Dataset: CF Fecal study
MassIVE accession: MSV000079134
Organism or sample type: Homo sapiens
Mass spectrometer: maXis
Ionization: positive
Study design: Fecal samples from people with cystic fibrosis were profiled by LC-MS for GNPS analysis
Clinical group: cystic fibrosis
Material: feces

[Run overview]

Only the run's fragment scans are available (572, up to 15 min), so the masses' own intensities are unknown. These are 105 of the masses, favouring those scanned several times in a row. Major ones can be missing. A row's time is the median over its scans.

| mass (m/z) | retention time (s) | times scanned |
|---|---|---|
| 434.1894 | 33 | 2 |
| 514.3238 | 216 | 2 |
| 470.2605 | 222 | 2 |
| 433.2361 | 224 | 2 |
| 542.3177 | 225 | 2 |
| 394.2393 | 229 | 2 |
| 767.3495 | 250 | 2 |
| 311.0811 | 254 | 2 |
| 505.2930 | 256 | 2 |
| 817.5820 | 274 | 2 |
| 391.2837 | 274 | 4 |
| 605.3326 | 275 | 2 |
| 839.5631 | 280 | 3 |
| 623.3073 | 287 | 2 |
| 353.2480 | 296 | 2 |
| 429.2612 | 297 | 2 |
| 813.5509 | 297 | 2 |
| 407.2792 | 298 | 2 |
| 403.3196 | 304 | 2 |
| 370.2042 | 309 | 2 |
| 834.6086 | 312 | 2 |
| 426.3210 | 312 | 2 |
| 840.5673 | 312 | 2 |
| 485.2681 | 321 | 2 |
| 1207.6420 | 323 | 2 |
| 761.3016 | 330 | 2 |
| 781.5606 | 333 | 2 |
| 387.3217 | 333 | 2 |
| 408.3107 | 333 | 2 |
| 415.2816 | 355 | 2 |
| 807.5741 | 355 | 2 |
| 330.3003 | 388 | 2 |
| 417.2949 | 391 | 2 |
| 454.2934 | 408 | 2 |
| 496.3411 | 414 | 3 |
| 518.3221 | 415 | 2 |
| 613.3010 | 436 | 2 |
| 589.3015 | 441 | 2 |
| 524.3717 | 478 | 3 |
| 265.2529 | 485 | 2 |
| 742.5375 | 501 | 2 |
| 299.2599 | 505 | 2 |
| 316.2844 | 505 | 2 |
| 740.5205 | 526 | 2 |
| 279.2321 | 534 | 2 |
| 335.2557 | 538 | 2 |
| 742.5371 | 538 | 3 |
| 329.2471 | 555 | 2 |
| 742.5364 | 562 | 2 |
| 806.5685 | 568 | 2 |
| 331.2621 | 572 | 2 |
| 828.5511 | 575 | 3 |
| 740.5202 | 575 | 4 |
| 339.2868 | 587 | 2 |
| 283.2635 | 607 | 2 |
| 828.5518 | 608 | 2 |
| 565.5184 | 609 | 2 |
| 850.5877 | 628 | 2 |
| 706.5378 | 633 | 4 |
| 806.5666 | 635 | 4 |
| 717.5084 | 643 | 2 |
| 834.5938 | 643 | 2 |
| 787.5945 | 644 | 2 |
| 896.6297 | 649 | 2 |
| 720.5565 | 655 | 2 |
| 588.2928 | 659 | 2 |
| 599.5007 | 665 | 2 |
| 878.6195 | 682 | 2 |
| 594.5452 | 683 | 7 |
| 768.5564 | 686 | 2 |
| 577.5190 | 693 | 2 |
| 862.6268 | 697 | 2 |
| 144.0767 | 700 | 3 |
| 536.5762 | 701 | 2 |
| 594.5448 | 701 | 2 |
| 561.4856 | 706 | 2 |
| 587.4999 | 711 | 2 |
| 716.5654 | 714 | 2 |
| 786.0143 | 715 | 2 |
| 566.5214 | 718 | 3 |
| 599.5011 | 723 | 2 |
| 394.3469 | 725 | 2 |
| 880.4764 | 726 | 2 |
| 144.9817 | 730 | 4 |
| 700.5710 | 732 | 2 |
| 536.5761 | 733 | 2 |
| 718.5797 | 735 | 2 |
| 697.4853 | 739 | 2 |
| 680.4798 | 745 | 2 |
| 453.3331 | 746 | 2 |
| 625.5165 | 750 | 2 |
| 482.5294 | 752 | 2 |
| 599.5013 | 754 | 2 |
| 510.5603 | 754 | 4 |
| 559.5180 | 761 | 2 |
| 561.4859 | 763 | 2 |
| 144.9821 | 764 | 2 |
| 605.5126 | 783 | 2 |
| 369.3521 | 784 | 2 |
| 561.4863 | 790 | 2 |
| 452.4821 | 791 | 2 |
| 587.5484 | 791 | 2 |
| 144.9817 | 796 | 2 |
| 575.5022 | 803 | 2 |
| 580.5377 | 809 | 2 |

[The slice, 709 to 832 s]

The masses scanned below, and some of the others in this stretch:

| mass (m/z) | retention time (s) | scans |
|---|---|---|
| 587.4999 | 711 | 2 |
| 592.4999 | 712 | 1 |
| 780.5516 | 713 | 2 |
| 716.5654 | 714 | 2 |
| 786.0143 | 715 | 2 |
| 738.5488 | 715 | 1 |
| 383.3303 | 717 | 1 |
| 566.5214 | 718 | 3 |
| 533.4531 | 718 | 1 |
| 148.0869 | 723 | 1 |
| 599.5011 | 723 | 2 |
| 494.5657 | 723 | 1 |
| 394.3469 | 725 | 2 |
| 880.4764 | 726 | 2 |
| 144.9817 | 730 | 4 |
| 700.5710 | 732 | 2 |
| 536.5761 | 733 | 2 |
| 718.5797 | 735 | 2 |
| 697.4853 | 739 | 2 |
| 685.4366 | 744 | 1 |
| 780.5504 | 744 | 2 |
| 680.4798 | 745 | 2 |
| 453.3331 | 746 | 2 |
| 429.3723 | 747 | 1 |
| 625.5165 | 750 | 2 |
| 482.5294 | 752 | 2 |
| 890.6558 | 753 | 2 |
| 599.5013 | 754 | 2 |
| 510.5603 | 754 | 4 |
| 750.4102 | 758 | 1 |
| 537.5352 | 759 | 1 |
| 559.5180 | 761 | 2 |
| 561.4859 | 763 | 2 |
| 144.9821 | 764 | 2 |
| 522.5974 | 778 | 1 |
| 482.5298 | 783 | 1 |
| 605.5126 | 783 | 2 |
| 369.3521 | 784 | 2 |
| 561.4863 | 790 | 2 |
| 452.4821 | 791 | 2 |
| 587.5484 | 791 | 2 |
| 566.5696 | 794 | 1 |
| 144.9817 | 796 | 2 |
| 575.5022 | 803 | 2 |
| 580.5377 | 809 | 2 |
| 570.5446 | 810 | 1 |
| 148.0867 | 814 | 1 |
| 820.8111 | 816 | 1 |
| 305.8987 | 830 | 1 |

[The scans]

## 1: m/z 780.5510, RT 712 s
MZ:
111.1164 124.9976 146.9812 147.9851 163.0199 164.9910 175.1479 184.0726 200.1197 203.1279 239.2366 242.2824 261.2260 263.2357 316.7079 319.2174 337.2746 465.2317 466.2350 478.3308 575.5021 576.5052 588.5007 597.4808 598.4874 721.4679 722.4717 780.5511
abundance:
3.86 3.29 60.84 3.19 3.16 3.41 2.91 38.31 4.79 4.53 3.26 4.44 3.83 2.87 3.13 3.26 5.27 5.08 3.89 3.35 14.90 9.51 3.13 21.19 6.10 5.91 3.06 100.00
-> Tentatively the lipid PC 34:2 (C42H80NO8P, [M+Na]+).
Annotated peaks: 111.1164 C8H15+; 146.9812 C2H5NaO4P+; 164.9910 C2H7NaO5P+; 175.1479 C13H19+; 203.1279 C10H19O4+; 239.2366 C16H31O+; 242.2824 C16H36N+; 263.2357 C18H31O+; 337.2746 C21H37O3+; 478.3308 C24H49NO6P+; 722.4717 C38H70NNaO8P+ loss of C4H10; 780.5511 C42H80NNaO8P+ precursor

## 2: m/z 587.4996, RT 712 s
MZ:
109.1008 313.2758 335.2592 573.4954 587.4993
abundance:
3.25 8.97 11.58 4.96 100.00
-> Tentative composition C36H68NaO4+. Another ion of the same compound would help confirm this.
Annotated peaks: 109.1008 C8H13+; 335.2592 C21H35O3+; 587.4993 C36H68NaO4+ precursor

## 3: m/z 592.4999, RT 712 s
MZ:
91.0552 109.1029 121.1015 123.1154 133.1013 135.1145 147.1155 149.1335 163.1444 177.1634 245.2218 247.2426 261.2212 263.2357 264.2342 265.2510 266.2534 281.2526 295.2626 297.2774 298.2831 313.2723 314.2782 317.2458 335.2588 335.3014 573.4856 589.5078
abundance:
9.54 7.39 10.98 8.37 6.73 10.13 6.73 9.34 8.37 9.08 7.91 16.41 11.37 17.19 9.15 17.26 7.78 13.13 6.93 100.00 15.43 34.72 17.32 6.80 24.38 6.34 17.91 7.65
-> Low-mass fragments fit 133.1013 C10H13+, 121.1015 C9H13+.

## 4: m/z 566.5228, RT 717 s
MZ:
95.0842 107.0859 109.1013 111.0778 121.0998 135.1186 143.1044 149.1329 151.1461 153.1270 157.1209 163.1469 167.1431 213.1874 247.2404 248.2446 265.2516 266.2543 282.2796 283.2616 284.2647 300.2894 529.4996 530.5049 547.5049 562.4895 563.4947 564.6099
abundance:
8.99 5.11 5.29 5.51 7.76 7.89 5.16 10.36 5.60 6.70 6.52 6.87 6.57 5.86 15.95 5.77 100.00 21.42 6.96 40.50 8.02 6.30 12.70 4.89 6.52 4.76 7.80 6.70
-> Tentative composition C36H69O4+. What was isolated is the M+1 isotope of that ion.

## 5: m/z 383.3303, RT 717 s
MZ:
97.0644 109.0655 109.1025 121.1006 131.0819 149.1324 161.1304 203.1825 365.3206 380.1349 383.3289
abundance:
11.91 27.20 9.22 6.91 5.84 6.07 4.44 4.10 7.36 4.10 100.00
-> Tentative composition C27H43O+. Likely class: Steroids and steroid derivatives.
Candidates for C27H42O [M+H]+, with the chance of each: 13% C=C(C)CCCC(C)C1CCC2C3CCC4=CC(=O)CCC4(C)C3CCC12C; 7% CCC(C)C=CC(C)C1CCC2C3CCC4=CC(=O)CCC4(C)C3CCC12C; 5% 4,24-cholestadien-3-one, CC(C)=CCCC(C)C1CCC2C3CCC4=CC(=O)CCC4(C)C3CCC12C; 4% CC(=CCCC(C)C)C1CCC2C3CCC4=CC(=O)CCC4(C)C3CCC12C; 71% other
Annotated peaks: 97.0644 C6H9O+; 109.0655 C7H9O+; 121.1006 C9H13+; 149.1324 C11H17+; 365.3206 C27H41+ loss of H2O; 383.3289 C27H43O+ precursor

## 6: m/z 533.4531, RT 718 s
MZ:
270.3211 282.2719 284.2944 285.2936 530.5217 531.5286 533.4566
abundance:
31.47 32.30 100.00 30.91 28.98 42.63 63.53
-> Ion formula C32H62NaO4+; adduct and structure open. Another ion of the same compound would help confirm this. Much of the strong signal is not assigned to this ion.

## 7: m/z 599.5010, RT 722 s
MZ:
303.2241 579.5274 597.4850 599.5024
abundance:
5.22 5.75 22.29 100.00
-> Ion formula C37H68NaO4+; adduct and structure open. Another ion of the same compound would help confirm this.

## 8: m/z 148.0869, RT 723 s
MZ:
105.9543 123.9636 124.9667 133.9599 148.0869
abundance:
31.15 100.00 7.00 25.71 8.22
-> Reads as inorganic or metal-containing ion.

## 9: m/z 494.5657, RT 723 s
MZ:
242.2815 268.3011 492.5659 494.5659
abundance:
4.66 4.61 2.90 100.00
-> Tentative composition C34H72N+.

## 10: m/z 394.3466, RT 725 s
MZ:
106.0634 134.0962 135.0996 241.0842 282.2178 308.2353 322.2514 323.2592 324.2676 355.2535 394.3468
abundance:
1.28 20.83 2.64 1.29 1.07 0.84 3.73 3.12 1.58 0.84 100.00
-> Tentatively DODPA, CC(C)(C)CC(C)(C)c1ccc(Nc2ccc(C(C)(C)CC(C)(C)C)cc2)cc1 (C28H43N, [M+H]+). Likely class: Benzene and substituted derivatives.
Candidates for C28H43N [M+H]+, with the chance of each: 70% DODPA, CC(C)(C)CC(C)(C)c1ccc(Nc2ccc(C(C)(C)CC(C)(C)C)cc2)cc1; 12% CCCCCC(C)(C)c1ccc(Nc2ccc(C(C)(C)CCCCC)cc2)cc1; 4% CCC(C)(C)C(C)(C)c1ccc(Nc2ccc(C(C)(C)C(C)(C)CC)cc2)cc1; 14% other
Annotated peaks: 134.0962 C9H12N+; 308.2353 C22H30N+ loss of C6H14; 322.2514 C23H32N+ loss of C5H12; 323.2592 C23H33N+•; 324.2676 C23H34N+ loss of C5H10; 394.3468 C28H44N+ precursor

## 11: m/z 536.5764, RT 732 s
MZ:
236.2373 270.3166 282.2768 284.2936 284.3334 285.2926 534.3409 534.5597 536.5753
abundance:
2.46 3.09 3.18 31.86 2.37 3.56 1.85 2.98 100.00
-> [M+H]+ of C36H73NO; a weak lead is N-octadecyloctadecanamide, CCCCCCCCCCCCCCCCCCNC(=O)CCCCCCCCCCCCCCCCC or something close to it.
Annotated peaks: 236.2373 C16H30N+; 282.2768 C18H36NO+; 284.2936 C18H38NO+; 536.5753 C36H74NO+ precursor

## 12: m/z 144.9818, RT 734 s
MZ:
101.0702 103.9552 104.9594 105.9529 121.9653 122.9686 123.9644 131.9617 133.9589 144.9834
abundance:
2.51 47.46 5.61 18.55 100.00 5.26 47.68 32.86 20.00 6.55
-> Reads as inorganic or metal-containing ion.

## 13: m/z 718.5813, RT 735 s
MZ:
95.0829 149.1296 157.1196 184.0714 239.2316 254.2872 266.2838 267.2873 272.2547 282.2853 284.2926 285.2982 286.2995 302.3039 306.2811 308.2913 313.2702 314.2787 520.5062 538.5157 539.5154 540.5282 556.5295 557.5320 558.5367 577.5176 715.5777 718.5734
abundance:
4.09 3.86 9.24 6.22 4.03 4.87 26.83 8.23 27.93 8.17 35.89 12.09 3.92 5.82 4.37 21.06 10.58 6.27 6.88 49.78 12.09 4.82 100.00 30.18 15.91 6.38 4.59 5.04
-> Tentatively the lipid HexCer 34:0;O3 (C40H79NO9, [M+H]+).
Annotated peaks: 266.2838 C18H36N+; 284.2926 C18H38NO+; 302.3039 C18H40NO2+; 520.5062 C34H66NO2+ loss of C6H14O7; 538.5157 C34H68NO3+ loss of C6H12O6; 539.5154 C38H67O+; 556.5295 C34H70NO4+ loss of C6H10O5; 577.5176 C37H69O4+; 718.5734 C40H80NO9+ precursor

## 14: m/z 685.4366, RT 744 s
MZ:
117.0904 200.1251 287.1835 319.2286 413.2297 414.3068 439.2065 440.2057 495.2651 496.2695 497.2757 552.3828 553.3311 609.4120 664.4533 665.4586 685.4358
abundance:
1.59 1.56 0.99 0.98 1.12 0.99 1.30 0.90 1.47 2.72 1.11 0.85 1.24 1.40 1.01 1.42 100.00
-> Tentative composition C42H63NaO4P+. Another ion of the same compound would help confirm this.

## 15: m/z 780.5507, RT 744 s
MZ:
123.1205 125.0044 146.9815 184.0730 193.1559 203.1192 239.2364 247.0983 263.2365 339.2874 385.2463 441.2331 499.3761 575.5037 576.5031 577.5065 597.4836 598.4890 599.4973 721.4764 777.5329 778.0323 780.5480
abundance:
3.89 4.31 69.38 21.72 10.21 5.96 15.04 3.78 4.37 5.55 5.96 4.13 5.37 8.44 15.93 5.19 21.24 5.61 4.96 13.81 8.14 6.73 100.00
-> Tentatively the lipid PC 34:2 (C42H80NO8P, [M+Na]+).
Annotated peaks: 146.9815 C2H5NaO4P+; 193.1559 C11H22NaO+; 239.2364 C16H31O+; 263.2365 C18H31O+; 385.2463 C19H39NaO4P+; 575.5037 C37H67O4+; 721.4764 C39H71NaO8P+ loss of C3H9N; 780.5480 C42H80NNaO8P+ precursor

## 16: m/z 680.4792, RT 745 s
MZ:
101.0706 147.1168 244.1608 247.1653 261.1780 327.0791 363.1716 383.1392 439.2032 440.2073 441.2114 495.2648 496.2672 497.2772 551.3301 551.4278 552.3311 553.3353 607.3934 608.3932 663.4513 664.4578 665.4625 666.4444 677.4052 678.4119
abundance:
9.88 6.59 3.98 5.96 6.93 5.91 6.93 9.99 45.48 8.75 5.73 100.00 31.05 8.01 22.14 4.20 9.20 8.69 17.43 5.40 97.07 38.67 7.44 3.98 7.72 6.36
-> [M+NH4]+ of C42H63O4P, probably Tris(2,4-di-tert-butylphenyl)phosphate, CC(C)(C)c1ccc(OP(=O)(Oc2ccc(C(C)(C)C)cc2C(C)(C)C)Oc2ccc(C(C)(C)C)cc2C(C)(C)C)c(C(C)(C)C)c1. Likely class: Organic phosphoric acids and derivatives.
Candidates for C42H63O4P [M+NH4]+, with the chance of each: 77% Tris(2,4-di-tert-butylphenyl)phosphate, CC(C)(C)c1ccc(OP(=O)(Oc2ccc(C(C)(C)C)cc2C(C)(C)C)Oc2ccc(C(C)(C)C)cc2C(C)(C)C)c(C(C)(C)C)c1; 23% other
Annotated peaks: 147.1168 C11H15+; 383.1392 C22H24O4P+; 439.2032 C26H32O4P+; 495.2648 C30H40O4P+ loss of C12H27N; 497.2772 C30H42O4P+ loss of C12H25N; 551.3301 C34H48O4P+ loss of C8H19N; 663.4513 C42H64O4P+ loss of NH3; 664.4578 C42H65O4P+•

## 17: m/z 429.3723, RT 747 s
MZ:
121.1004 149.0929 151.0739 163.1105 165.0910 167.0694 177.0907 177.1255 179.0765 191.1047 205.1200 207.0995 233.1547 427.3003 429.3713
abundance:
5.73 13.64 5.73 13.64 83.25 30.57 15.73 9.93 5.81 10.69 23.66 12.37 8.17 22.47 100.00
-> Ion formula C29H49O2+; adduct and structure open. A better scan would help confirm this.

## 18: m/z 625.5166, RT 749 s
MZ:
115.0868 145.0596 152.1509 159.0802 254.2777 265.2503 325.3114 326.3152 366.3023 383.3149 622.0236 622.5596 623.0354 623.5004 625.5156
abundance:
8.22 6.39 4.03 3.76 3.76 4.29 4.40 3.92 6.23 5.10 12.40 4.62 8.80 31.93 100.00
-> Tentative composition C39H70NaO4+. Another ion of the same compound would help confirm this.

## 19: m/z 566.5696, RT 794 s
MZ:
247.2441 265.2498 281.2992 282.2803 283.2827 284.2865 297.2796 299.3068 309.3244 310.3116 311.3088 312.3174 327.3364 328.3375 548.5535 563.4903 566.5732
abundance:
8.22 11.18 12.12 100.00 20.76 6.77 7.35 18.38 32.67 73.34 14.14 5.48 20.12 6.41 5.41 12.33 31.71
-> Ion formula C36H73N2O2+; adduct and structure open. What was isolated is the M+1 isotope of that ion.

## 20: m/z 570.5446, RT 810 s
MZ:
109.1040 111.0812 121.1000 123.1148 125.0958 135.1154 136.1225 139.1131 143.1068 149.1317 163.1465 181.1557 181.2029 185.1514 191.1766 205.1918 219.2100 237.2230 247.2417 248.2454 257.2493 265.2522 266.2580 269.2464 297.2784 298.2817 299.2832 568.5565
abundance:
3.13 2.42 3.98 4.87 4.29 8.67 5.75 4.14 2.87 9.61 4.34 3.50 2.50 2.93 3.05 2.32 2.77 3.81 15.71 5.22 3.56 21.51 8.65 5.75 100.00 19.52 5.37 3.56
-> Ion C35H72NO4+, likely [M+NH4]+ of C35H68O4; structure open. Likely class: Fatty Acyls.
Annotated peaks: 125.0958 C8H13O+; 149.1317 C11H17+; 247.2417 C18H31+; 265.2522 C18H33O+; 269.2464 C17H33O2+; 297.2784 C19H37O2+

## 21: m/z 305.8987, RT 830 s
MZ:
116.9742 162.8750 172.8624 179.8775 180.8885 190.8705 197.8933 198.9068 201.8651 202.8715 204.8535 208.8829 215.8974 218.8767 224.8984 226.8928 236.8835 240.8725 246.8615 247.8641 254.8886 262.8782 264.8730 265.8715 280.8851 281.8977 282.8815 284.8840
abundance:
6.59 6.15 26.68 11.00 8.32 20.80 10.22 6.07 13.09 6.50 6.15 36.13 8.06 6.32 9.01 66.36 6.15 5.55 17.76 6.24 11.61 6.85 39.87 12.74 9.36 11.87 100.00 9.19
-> Reads as inorganic or metal-containing ion.

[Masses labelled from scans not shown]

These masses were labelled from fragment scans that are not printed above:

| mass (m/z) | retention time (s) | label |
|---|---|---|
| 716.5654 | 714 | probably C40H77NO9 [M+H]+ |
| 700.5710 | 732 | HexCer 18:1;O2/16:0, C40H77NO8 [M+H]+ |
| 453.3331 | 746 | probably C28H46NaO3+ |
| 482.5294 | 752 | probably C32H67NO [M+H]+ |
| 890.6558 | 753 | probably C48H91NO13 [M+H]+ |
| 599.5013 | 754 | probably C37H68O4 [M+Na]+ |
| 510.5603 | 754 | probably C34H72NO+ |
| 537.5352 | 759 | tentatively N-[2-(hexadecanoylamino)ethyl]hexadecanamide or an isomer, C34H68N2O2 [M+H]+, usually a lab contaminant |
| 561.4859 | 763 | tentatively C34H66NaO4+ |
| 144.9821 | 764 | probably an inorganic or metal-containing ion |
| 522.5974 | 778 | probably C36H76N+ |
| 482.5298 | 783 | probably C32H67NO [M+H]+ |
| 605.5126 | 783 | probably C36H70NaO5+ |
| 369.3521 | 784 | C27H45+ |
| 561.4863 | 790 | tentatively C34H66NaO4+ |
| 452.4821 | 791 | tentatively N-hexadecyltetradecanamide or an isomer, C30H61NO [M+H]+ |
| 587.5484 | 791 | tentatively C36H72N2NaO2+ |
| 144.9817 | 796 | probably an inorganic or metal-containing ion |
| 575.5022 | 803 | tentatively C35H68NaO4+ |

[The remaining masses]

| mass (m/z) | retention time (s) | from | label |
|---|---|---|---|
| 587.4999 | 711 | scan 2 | tentatively C36H68NaO4+ |
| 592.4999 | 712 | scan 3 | not assigned |
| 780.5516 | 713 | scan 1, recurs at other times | tentatively PC 34:2, C42H80NO8P [M+Na]+ (perhaps background, or a peak's tail) |
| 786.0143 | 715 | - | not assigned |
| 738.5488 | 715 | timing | probably [M+Na]+ of the molecule that gives 716.5654 (C40H77NO9) |
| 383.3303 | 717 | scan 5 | tentatively C27H43O+ |
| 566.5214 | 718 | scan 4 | perhaps an isotope peak of C36H69O4+ |
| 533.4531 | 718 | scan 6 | probably C32H62NaO4+ (the spectrum may be mixed) |
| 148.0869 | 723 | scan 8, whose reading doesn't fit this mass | not assigned |
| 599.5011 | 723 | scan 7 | probably C37H68NaO4+ |
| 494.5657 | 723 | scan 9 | tentatively C34H72N+ |
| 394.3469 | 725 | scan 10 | tentatively DODPA, C28H43N [M+H]+, usually a lab contaminant |
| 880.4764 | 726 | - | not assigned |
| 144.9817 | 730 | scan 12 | probably an inorganic or metal-containing ion |
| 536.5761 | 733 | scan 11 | tentatively N-octadecyloctadecanamide or an isomer, C36H73NO [M+H]+, usually a lab contaminant |
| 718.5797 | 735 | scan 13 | tentatively HexCer 34:0;O3, C40H79NO9 [M+H]+ |
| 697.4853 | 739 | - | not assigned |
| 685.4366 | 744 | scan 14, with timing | probably [M+Na]+ of the molecule that gives 680.4798 (likely Tris(2,4-di-tert-butylphenyl)phosphate), usually a lab contaminant |
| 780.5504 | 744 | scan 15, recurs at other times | tentatively PC 34:2, C42H80NO8P [M+Na]+ (perhaps background, or a peak's tail) |
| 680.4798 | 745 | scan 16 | likely Tris(2,4-di-tert-butylphenyl)phosphate, C42H63O4P [M+NH4]+, usually a lab contaminant |
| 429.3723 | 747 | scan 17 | probably C29H49O2+ |
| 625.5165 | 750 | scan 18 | tentatively C39H70NaO4+ |
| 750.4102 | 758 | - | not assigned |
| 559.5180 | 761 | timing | probably [M+Na]+ of the molecule that gives 537.5352 (tentatively N-[2-(hexadecanoylamino)ethyl]hexadecanamide or an isomer), usually a lab contaminant |
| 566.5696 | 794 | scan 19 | perhaps an isotope peak of C36H73N2O2+ |
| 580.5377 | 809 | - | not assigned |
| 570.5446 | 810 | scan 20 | probably C35H68O4 [M+NH4]+ |
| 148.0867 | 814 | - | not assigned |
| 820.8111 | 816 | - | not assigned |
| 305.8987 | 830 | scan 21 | probably an inorganic or metal-containing ion |

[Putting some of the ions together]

- At 714 s, 2 masses probably come from one molecule, C40H77NO9: 716.5654 [M+H]+ and 738.5488 [M+Na]+.
- At 745 s, 2 masses probably come from one molecule, likely Tris(2,4-di-tert-butylphenyl)phosphate (C42H63O4P), usually a lab contaminant: 680.4798 [M+NH4]+ and 685.4366 [M+Na]+.
- At 759 s, 2 masses probably come from one molecule, tentatively N-[2-(hexadecanoylamino)ethyl]hexadecanamide or an isomer (C34H68N2O2), usually a lab contaminant: 537.5352 [M+H]+ and 559.5180 [M+Na]+.